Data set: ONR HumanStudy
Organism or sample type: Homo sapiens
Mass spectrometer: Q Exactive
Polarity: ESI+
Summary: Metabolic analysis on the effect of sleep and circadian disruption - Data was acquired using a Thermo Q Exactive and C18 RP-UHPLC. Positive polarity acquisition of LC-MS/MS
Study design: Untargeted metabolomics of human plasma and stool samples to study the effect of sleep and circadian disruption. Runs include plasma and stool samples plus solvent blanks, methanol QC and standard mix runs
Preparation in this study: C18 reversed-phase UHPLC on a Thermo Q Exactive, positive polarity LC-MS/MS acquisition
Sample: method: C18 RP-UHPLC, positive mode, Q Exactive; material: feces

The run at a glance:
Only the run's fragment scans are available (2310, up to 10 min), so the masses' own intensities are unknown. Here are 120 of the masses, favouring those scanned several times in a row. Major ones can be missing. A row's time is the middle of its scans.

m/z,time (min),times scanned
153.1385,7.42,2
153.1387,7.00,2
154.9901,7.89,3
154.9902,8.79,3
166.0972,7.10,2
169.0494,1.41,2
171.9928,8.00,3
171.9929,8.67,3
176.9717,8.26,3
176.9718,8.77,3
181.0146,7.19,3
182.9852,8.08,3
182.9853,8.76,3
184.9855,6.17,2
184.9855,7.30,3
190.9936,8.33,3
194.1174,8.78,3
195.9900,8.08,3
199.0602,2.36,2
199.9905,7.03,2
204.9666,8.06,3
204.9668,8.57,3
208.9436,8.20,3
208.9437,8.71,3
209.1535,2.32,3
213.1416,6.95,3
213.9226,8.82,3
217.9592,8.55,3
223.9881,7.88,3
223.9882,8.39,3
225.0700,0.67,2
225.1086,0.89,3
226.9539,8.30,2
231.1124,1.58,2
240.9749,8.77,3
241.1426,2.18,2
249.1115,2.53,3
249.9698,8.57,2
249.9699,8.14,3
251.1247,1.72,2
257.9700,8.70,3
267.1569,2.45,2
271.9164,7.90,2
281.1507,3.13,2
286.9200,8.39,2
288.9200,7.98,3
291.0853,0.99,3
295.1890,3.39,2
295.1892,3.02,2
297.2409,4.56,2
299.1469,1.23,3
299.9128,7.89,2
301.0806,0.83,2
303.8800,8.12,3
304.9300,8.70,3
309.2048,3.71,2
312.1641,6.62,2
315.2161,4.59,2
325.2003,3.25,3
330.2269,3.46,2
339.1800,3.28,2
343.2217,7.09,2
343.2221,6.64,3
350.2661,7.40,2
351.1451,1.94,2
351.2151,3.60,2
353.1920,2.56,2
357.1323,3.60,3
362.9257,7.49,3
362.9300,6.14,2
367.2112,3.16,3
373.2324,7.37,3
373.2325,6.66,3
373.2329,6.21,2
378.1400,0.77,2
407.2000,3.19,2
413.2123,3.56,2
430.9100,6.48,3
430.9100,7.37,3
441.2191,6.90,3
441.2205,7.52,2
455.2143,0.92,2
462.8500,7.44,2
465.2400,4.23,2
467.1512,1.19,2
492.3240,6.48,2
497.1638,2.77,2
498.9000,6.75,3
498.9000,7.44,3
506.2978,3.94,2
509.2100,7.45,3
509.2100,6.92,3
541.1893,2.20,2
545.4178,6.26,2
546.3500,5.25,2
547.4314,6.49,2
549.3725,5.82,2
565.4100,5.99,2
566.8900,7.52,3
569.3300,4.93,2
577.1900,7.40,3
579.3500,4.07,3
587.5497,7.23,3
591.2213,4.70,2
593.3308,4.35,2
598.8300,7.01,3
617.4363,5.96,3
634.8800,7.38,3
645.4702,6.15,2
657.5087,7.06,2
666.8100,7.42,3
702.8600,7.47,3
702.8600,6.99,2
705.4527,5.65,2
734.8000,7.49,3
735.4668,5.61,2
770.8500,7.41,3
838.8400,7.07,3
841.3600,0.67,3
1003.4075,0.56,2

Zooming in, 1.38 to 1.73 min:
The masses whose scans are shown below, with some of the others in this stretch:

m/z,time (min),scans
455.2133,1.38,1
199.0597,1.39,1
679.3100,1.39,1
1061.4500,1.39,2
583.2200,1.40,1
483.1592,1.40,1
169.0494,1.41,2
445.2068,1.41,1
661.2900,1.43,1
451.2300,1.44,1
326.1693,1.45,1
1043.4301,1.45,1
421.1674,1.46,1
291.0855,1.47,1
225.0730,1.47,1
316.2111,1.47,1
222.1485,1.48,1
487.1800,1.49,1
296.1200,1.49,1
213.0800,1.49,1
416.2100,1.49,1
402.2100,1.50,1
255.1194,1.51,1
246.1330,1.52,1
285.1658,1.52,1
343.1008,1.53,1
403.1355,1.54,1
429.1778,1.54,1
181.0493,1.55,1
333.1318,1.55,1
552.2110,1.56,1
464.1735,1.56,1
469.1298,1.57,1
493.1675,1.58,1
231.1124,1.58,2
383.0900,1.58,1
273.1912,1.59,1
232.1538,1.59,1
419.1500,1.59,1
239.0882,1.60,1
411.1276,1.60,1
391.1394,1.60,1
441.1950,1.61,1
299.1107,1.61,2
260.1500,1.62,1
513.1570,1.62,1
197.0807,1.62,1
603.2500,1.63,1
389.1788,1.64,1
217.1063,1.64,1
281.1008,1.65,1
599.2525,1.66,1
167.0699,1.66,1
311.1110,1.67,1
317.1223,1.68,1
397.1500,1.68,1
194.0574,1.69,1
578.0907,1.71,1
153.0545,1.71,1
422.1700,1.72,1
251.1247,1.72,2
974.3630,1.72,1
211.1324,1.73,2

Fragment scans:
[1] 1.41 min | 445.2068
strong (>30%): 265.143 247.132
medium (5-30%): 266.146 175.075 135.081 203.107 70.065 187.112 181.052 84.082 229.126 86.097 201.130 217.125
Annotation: Precursor loses C6H12O6 to 265.143. Low-mass fragments fit 86.097 C5H12N+, 84.082 C5H10N+, 70.065 C4H8N+. No formula scored well. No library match.

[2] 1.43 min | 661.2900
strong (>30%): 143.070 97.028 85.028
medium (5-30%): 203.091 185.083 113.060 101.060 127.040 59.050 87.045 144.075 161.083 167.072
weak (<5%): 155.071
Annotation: Best ion formula, uncertain: C27H49O18+.
Assigned peaks: 203.091: C9H15O5+; 143.070: C7H11O3+; 113.060: C6H9O2+; 101.060: C5H9O2+; 97.028: C5H5O2+; 87.045: C4H7O2+; 85.028: C4H5O2+; 59.050: C3H7O+

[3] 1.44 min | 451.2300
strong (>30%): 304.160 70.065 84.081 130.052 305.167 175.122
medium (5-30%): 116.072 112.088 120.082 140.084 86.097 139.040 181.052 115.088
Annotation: Low-mass fragments fit 120.082 C8H10N+, 86.097 C5H12N+, 84.081 C5H10N+, 70.065 C4H8N+. Commonly read as 120.082 (phenylalanine immonium), 86.097 (leucine or isoleucine immonium), 84.081 (lysine or pipecolate immonium), though other structures fit. No formula scored well. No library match.

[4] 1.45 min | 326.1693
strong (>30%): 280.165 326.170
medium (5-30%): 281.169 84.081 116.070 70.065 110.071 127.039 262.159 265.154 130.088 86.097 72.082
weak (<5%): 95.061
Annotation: Ion C15H24N3O5+, likely [M+H]+ of C15H23N3O5; structure open.
Ranked candidates for C15H23N3O5 [M+H]+: O=C(O)CCCCCCCC(=O)NC(Cc1cnc[nH]1)C(=O)O (in silico), p=13%; something else, p=87%
Assigned peaks: 326.170: C15H24N3O5+ precursor; 280.165: C14H22N3O3+ (loss of CH2O2); 265.154: C14H21N2O3+ (loss of CH3NO2); 127.039: C6H7O3+ (loss of C9H17N3O2); 116.070: C5H10NO2+; 110.071: C5H8N3+; 95.061: C5H7N2+; 86.097: C5H12N+; 84.081: C5H10N+; 72.082: C4H10N+; 70.065: C4H8N+

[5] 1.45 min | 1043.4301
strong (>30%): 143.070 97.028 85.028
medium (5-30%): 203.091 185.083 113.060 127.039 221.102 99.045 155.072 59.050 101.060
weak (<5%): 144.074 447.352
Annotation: Low-mass fragments fit 101.060 C5H9O2+, 99.045 C5H7O2+, 85.028 C4H5O2+, 59.050 C3H7O+. No formula scored well. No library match.

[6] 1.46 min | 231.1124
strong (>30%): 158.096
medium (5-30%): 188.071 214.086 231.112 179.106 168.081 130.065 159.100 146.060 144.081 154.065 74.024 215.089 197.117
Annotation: [M+H]+ of Tetrahydroharman-3-carboxylic acid (C13H14N2O2); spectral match. CC1NC(C(=O)O)Cc2c1[nH]c1ccccc21. Compound class: Harmala alkaloids.
Assigned peaks: 231.112: C13H15N2O2+ precursor; 214.086: C13H12NO2+ (loss of NH3); 188.071: C11H10NO2+ (loss of C2H5N); 168.081: C12H10N+ (loss of CH5NO2); 158.096: C11H12N+ (loss of C2H3NO2); 154.065: C11H8N+ (loss of C2H7NO2); 146.060: C9H8NO+ (loss of C4H7NO); 144.081: C10H10N+ (loss of C3H5NO2); 130.065: C9H8N+ indolylmethyl (quinolinium); 74.024: C2H4NO2+ (loss of C11H11N)

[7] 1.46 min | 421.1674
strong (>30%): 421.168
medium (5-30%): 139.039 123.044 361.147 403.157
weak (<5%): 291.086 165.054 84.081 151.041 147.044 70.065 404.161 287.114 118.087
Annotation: Precursor loses H2O to 403.157, C2H4O2 to 361.147. Low-mass fragments fit 84.081 C5H10N+, 70.065 C4H8N+. Commonly read as 84.081 (lysine or pipecolate immonium), though other structures fit. No formula scored well. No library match.

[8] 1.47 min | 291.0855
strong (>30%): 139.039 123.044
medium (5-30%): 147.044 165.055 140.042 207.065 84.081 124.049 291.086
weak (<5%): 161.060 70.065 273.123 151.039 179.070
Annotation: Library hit: epicatechin; C15H14O6; [M+H]+; Oc1cc(O)c2c(c1)OC(c1ccc(O)c(O)c1)C(O)C2. Alternative with the same formula: 3`,4,4`,5,7-Pentahydroxyflavan (Oc1cc(O)c2c(c1)OC(c1ccc(O)c(O)c1)CC2O). Class: Phenylpropanoids and polyketides > Flavonoids.
Assigned peaks: 291.086: C15H15O6+ precursor; 207.065: C11H11O4+ (loss of C4H4O2); 179.070: C10H11O3+ (loss of C5H4O3); 165.055: C9H9O3+ (loss of C6H6O3); 161.060: C10H9O2+ (loss of C5H6O4); 151.039: C8H7O3+ (loss of C7H8O3); 147.044: C9H7O2+ (loss of C6H8O4); 139.039: C7H7O3+ (loss of C8H8O3); 123.044: C7H7O2+ (loss of C8H8O4)

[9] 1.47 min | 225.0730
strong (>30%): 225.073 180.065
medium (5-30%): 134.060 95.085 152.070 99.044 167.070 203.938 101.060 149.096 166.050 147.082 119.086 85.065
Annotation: Low-mass fragments fit 95.085 C7H11+. No formula scored well. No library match.

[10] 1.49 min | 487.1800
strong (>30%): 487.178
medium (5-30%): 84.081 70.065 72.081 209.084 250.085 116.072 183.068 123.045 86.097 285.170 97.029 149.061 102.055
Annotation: Low-mass fragments fit 102.055 C4H8NO2+, 97.029 C5H5O2+, 86.097 C5H12N+, 84.081 C5H10N+, 72.081 C4H10N+, 70.065 C4H8N+. Commonly read as 86.097 (leucine or isoleucine immonium), 84.081 (lysine or pipecolate immonium), 70.065 (proline immonium), though other structures fit. No formula scored well. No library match.

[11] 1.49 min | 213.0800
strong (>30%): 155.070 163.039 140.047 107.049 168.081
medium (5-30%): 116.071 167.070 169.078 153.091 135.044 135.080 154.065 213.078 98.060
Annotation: No formula scored well. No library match.

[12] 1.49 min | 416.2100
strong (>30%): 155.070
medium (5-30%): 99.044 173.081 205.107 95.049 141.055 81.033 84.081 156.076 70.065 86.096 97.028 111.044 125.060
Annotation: Ion C16H34NO11+, likely [M+NH4]+ of C16H30O11; structure open. Likely class: Organooxygen compounds.
Assigned peaks: 205.107: C9H17O5+; 173.081: C8H13O4+; 155.070: C8H11O3+; 141.055: C7H9O3+; 125.060: C7H9O2+; 111.044: C6H7O2+; 99.044: C5H7O2+; 97.028: C5H5O2+; 95.049: C6H7O+; 81.033: C5H5O+

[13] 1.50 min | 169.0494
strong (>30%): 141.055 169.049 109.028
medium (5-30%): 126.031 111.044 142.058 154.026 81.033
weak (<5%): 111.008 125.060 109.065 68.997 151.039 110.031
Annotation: Ion formula C8H9O4+; adduct and structure open.
Assigned peaks: 169.049: C8H9O4+ precursor; 141.055: C7H9O3+ (loss of CO); 126.031: C6H6O3+•; 111.044: C6H7O2+ (loss of C2H2O2); 111.008: C5H3O3+ (loss of C3H6O); 109.028: C6H5O2+ (loss of C2H4O2); 81.033: C5H5O+ (loss of C3H4O3)

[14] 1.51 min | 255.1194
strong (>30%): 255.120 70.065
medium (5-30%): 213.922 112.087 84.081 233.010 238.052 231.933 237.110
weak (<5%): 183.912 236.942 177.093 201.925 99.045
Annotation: Precursor loses H2O to 237.110. Low-mass fragments fit 99.045 C5H7O2+. No formula scored well. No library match.

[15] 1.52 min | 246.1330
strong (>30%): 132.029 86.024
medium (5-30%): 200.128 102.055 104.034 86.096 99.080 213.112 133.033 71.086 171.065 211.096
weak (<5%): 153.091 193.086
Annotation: Ion C11H20NO5+, likely [M+H]+ of C11H19NO5; structure open. Likely class: Carboxylic acids and derivatives.
Ranked candidates for C11H19NO5 [M+H]+: CCCCCC(=O)CC(NCC(=O)O)C(=O)O (in silico), p=21%; something else, p=79%
Assigned peaks: 211.096: C11H15O4+ (loss of H2O + NH3); 200.128: C10H18NO3+ (loss of CH2O2); 171.065: C8H11O4+ (loss of C3H9NO); 153.091: C9H13O2+ (loss of C2H7NO3); 132.029: C4H6NO4+ (loss of C7H14O); 104.034: C3H6NO3+ (loss of C8H14O2); 102.055: C4H8NO2+ (loss of C7H12O3); 99.080: C6H11O+ (loss of C5H9NO4); 86.096: C5H12N+ (loss of C6H8O5); 86.024: C3H4NO2+ (loss of C8H16O3); 71.086: C5H11+ (loss of C6H9NO5)

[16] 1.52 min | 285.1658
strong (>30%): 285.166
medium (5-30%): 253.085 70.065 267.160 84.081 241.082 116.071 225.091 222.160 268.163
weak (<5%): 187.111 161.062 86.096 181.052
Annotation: Low-mass fragments fit 86.096 C5H12N+, 84.081 C5H10N+, 70.065 C4H8N+. Commonly read as 86.096 (leucine or isoleucine immonium), 84.081 (lysine or pipecolate immonium), 70.065 (proline immonium), though other structures fit. No formula scored well. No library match.

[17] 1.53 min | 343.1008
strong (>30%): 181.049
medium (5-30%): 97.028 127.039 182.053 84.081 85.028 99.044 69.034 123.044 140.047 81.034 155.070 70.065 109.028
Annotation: Precursor loses C6H10O5 to 181.049. Low-mass fragments fit 85.028 C4H5O2+, 84.081 C5H10N+, 70.065 C4H8N+. No formula scored well. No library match.

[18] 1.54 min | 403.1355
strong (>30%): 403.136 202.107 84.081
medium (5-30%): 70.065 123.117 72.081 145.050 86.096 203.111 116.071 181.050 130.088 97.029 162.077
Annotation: Low-mass fragments fit 123.117 C9H15+, 116.071 C5H10NO2+, 97.029 C5H5O2+, 86.096 C5H12N+, 84.081 C5H10N+, 72.081 C4H10N+, 70.065 C4H8N+. Commonly read as 86.096 (leucine or isoleucine immonium), 84.081 (lysine or pipecolate immonium), 70.065 (proline immonium), though other structures fit. Formula candidates: C16H23N2O10+ 0.15. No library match.

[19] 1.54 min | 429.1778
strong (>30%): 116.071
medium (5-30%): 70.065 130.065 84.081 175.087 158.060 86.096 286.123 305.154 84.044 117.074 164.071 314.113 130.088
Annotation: Best ion formula, uncertain: C21H25N4O6+. Likely class: Carboxylic acids and derivatives.
Assigned peaks: 314.113: C16H16N3O4+ (loss of C5H9NO2); 286.123: C20H16NO+; 175.087: C10H11N2O+; 164.071: C9H10NO2+; 158.060: C10H8NO+; 130.065: C9H8N+; 116.071: C5H10NO2+; 86.096: C5H12N+; 84.081: C5H10N+; 84.044: C4H6NO+; 70.065: C4H8N+

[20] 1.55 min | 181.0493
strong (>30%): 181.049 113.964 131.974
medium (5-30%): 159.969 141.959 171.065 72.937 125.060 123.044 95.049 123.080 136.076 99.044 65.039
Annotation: Ion formula C9H9O4+; adduct and structure open. Much of the strong signal is not assigned to this ion.

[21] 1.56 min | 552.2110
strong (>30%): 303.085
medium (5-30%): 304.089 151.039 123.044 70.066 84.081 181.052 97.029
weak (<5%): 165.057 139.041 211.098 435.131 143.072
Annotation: Best ion formula, uncertain: C26H34NO12+.
Assigned peaks: 303.085: C16H15O6+; 151.039: C8H7O3+; 123.044: C7H7O2+; 97.029: C5H5O2+

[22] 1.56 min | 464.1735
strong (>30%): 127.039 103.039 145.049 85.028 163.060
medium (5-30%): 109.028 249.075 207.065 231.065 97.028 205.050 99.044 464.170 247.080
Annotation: Tentatively COc1cc(OC2OC(COC(=O)CC(C)(O)CC(=O)O)C(O)C(O)C2O)ccc1O or a related isomer (C19H26O12, [M+NH4]+).
Ranked candidates for C19H26O12 [M+NH4]+: COc1cc(OC2OC(COC(=O)CC(C)(O)CC(=O)O)C(O)C(O)C2O)ccc1O, p=28%; something else, p=72%
Assigned peaks: 249.075: C13H13O5+; 247.080: C10H15O7+; 231.065: C13H11O4+; 207.065: C11H11O4+; 205.050: C11H9O4+; 163.060: C6H11O5+; 145.049: C6H9O4+; 127.039: C6H7O3+; 109.028: C6H5O2+; 103.039: C4H7O3+; 99.044: C5H7O2+; 97.028: C5H5O2+; 85.028: C4H5O2+

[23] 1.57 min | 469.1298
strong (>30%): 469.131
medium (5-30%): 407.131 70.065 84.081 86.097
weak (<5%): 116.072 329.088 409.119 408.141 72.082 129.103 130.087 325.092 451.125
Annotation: Elutes with scan 22, and together they fit one molecule, C19H26O12, as [M+NH4]+ there and [M+Na]+ here. Going by this scan only: Low-mass fragments fit 86.097 C5H12N+, 84.081 C5H10N+, 72.082 C4H10N+, 70.065 C4H8N+. Commonly read as 86.097 (leucine or isoleucine immonium), 84.081 (lysine or pipecolate immonium), 70.065 (proline immonium), though other structures fit. No formula scored well. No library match.

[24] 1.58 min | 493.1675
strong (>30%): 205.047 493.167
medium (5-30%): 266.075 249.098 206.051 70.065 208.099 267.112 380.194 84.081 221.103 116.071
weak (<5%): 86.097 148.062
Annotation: Ion C22H30NaO11+, likely [M+Na]+ of C22H30O11; structure open. This scan alone may not settle the call.
Ranked candidates for C22H30O11 [M+Na]+: COc1cc(C(O)C(CO)Oc2c(OC)cc(C(O)C(O)CO)cc2OC)cc(OC)c1O (in silico), p=16%; something else, p=84%
Assigned peaks: 493.167: C22H30NaO11+ precursor; 266.075: C11H15NaO6+•; 249.098: C10H17O7+; 221.103: C9H17O6+; 205.047: C9H10NaO4+

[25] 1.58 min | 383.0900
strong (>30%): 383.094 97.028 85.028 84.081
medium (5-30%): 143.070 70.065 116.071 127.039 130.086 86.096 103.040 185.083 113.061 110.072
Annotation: Low-mass fragments fit 116.071 C5H10NO2+, 86.096 C5H12N+, 85.028 C4H5O2+, 84.081 C5H10N+, 70.065 C4H8N+. Commonly read as 86.096 (leucine or isoleucine immonium), 84.081 (lysine or pipecolate immonium), 70.065 (proline immonium), though other structures fit. No formula scored well. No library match.

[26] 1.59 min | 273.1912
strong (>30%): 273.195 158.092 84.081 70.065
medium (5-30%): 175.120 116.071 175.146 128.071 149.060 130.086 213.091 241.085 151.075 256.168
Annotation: Formula candidates: C12H25N4O3+ 0.71. Top candidate: [M+H]+ of C12H24N4O3. Assuming C12H25N4O3+: fragment formulas: 175.120 C6H15N4O2+, 158.092 C6H12N3O2+, 151.075 C9H11O2+, 149.060 C9H9O2+, 130.086 C6H12NO2+, 128.071 C6H10NO2+, 116.071 C5H10NO2+, 84.081 C5H10N+, 70.065 C4H8N+. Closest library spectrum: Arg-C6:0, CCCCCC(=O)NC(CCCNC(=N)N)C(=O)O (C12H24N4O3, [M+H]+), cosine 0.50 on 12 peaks; too weak to name it.

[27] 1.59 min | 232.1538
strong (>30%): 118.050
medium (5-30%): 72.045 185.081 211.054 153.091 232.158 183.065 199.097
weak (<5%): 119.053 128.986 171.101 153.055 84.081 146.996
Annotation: Ion formula C11H22NO4+; adduct and structure open.
Assigned peaks: 171.101: C9H15O3+ (loss of C2H7NO); 153.091: C9H13O2+; 118.050: C4H8NO3+ (loss of C7H14O); 72.045: C3H6NO+ (loss of C8H16O3)

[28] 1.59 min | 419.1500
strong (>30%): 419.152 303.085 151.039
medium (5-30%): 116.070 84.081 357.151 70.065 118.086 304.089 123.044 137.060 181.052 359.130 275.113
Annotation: Precursor loses C2H4O2 to 359.130. Low-mass fragments fit 118.086 C5H12NO2+, 116.070 C5H10NO2+, 84.081 C5H10N+, 70.065 C4H8N+. Commonly read as 84.081 (lysine or pipecolate immonium), 70.065 (proline immonium), though other structures fit. No formula scored well. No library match.

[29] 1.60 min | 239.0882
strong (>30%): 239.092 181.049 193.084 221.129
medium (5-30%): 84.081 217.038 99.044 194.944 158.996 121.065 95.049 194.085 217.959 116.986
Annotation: No formula scored well. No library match.

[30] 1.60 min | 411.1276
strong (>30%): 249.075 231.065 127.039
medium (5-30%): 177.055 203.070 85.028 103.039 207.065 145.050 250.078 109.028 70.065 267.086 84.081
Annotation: Elutes with scan 22, and the two masses fit one molecule, C19H26O12, as [M+NH4]+ there and [M+H-2H2O]+ here. Without that clue: Precursor loses C6H10O5 to 249.075, C6H12O6 to 231.065. Low-mass fragments fit 103.039 C4H7O3+, 85.028 C4H5O2+, 84.081 C5H10N+, 70.065 C4H8N+. No formula scored well. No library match.

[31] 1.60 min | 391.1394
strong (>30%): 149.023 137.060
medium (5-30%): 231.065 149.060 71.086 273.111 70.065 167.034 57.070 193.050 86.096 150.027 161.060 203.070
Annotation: Probably not a sample metabolite as such: calcium adduct ion, CaC14H27N2O8+.

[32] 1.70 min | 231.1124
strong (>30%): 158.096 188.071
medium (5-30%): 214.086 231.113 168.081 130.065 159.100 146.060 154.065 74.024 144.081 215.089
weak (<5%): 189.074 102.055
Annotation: [M+H]+ of Tetrahydroharman-3-carboxylic acid (C13H14N2O2); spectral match. CC1NC(C(=O)O)Cc2c1[nH]c1ccccc21.
Assigned peaks: 231.113: C13H15N2O2+ precursor; 214.086: C13H12NO2+ (loss of NH3); 188.071: C11H10NO2+ (loss of C2H5N); 168.081: C12H10N+ (loss of CH5NO2); 158.096: C11H12N+ (loss of C2H3NO2); 154.065: C11H8N+ (loss of C2H7NO2); 146.060: C9H8NO+ (loss of C4H7NO); 144.081: C10H10N+ (loss of C3H5NO2); 130.065: C9H8N+ indolylmethyl (quinolinium); 102.055: C4H8NO2+ (loss of C9H7N); 74.024: C2H4NO2+ (loss of C11H11N)

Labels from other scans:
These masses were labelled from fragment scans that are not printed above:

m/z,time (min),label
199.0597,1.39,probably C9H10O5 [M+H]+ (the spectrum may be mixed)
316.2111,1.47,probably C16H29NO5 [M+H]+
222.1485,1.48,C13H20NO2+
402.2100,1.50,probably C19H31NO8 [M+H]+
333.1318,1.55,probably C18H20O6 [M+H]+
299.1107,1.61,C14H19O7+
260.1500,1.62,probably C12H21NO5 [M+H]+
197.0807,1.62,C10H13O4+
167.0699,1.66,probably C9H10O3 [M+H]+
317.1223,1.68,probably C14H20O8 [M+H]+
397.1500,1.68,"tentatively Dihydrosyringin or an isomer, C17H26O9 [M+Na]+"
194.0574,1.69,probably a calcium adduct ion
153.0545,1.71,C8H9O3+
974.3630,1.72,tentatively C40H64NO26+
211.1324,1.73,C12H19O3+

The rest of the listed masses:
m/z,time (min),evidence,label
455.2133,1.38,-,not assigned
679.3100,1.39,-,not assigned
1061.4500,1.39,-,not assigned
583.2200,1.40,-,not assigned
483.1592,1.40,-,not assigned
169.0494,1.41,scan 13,C8H9O4+
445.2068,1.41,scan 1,not assigned
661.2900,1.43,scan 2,tentatively C27H49O18+
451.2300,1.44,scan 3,not assigned
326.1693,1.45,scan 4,probably C15H23N3O5 [M+H]+
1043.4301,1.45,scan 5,not assigned
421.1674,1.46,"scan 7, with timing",probably [M+Na]+ of the molecule that gives 416.2100 (C16H30O11)
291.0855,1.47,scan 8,"putatively epicatechin or an isomer, C15H14O6 [M+H]+"
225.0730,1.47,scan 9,not assigned
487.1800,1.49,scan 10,not assigned
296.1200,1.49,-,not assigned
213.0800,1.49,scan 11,not assigned
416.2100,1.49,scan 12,probably C16H30O11 [M+NH4]+
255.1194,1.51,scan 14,not assigned
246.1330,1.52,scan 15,probably C11H19NO5 [M+H]+
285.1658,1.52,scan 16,not assigned
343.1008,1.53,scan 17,not assigned
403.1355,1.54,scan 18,not assigned
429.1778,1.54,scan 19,tentatively C21H25N4O6+
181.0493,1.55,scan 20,probably C9H9O4+ (the spectrum may be mixed)
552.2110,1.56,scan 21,tentatively C26H34NO12+
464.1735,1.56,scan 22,"tentatively COc1cc(OC2OC(COC(=O)CC(C)(O)CC(=O)O)C(O)C(O)C2O)ccc1O or an isomer, C19H26O12 [M+NH4]+"
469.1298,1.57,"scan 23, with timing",probably [M+Na]+ of the molecule that gives 464.1735 (C19H26O12)
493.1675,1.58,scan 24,probably C22H30O11 [M+Na]+
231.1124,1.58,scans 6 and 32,"putatively Tetrahydroharman-3-carboxylic acid, C13H14N2O2 [M+H]+"
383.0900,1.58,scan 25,not assigned
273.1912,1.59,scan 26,not assigned
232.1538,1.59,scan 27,C11H22NO4+
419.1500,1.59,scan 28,not assigned
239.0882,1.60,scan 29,not assigned
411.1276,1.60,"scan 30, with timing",probably [M+H-2H2O]+ of the molecule that gives 464.1735 (C19H26O12)
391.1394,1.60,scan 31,probably a calcium adduct ion
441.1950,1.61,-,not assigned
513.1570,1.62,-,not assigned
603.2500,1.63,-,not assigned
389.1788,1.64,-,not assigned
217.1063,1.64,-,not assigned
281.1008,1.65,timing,probably [M+H-2H2O]+ of the molecule that gives 317.1223 (C14H20O8)
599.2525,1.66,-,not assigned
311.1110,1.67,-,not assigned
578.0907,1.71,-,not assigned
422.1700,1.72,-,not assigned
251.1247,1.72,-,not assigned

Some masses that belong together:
- At 1.49 min, 2 masses probably come from one molecule, C16H30O11: 416.2100 [M+NH4]+ and 421.1674 [M+Na]+.
- At 1.56 min, 3 masses probably come from one molecule, tentatively COc1cc(OC2OC(COC(=O)CC(C)(O)CC(=O)O)C(O)C(O)C2O)ccc1O or an isomer (C19H26O12): 464.1735 [M+NH4]+, 469.1298 [M+Na]+ and 411.1276 [M+H-2H2O]+.
- At 1.68 min, 2 masses probably come from one molecule, C14H20O8: 317.1223 [M+H]+ and 281.1008 [M+H-2H2O]+.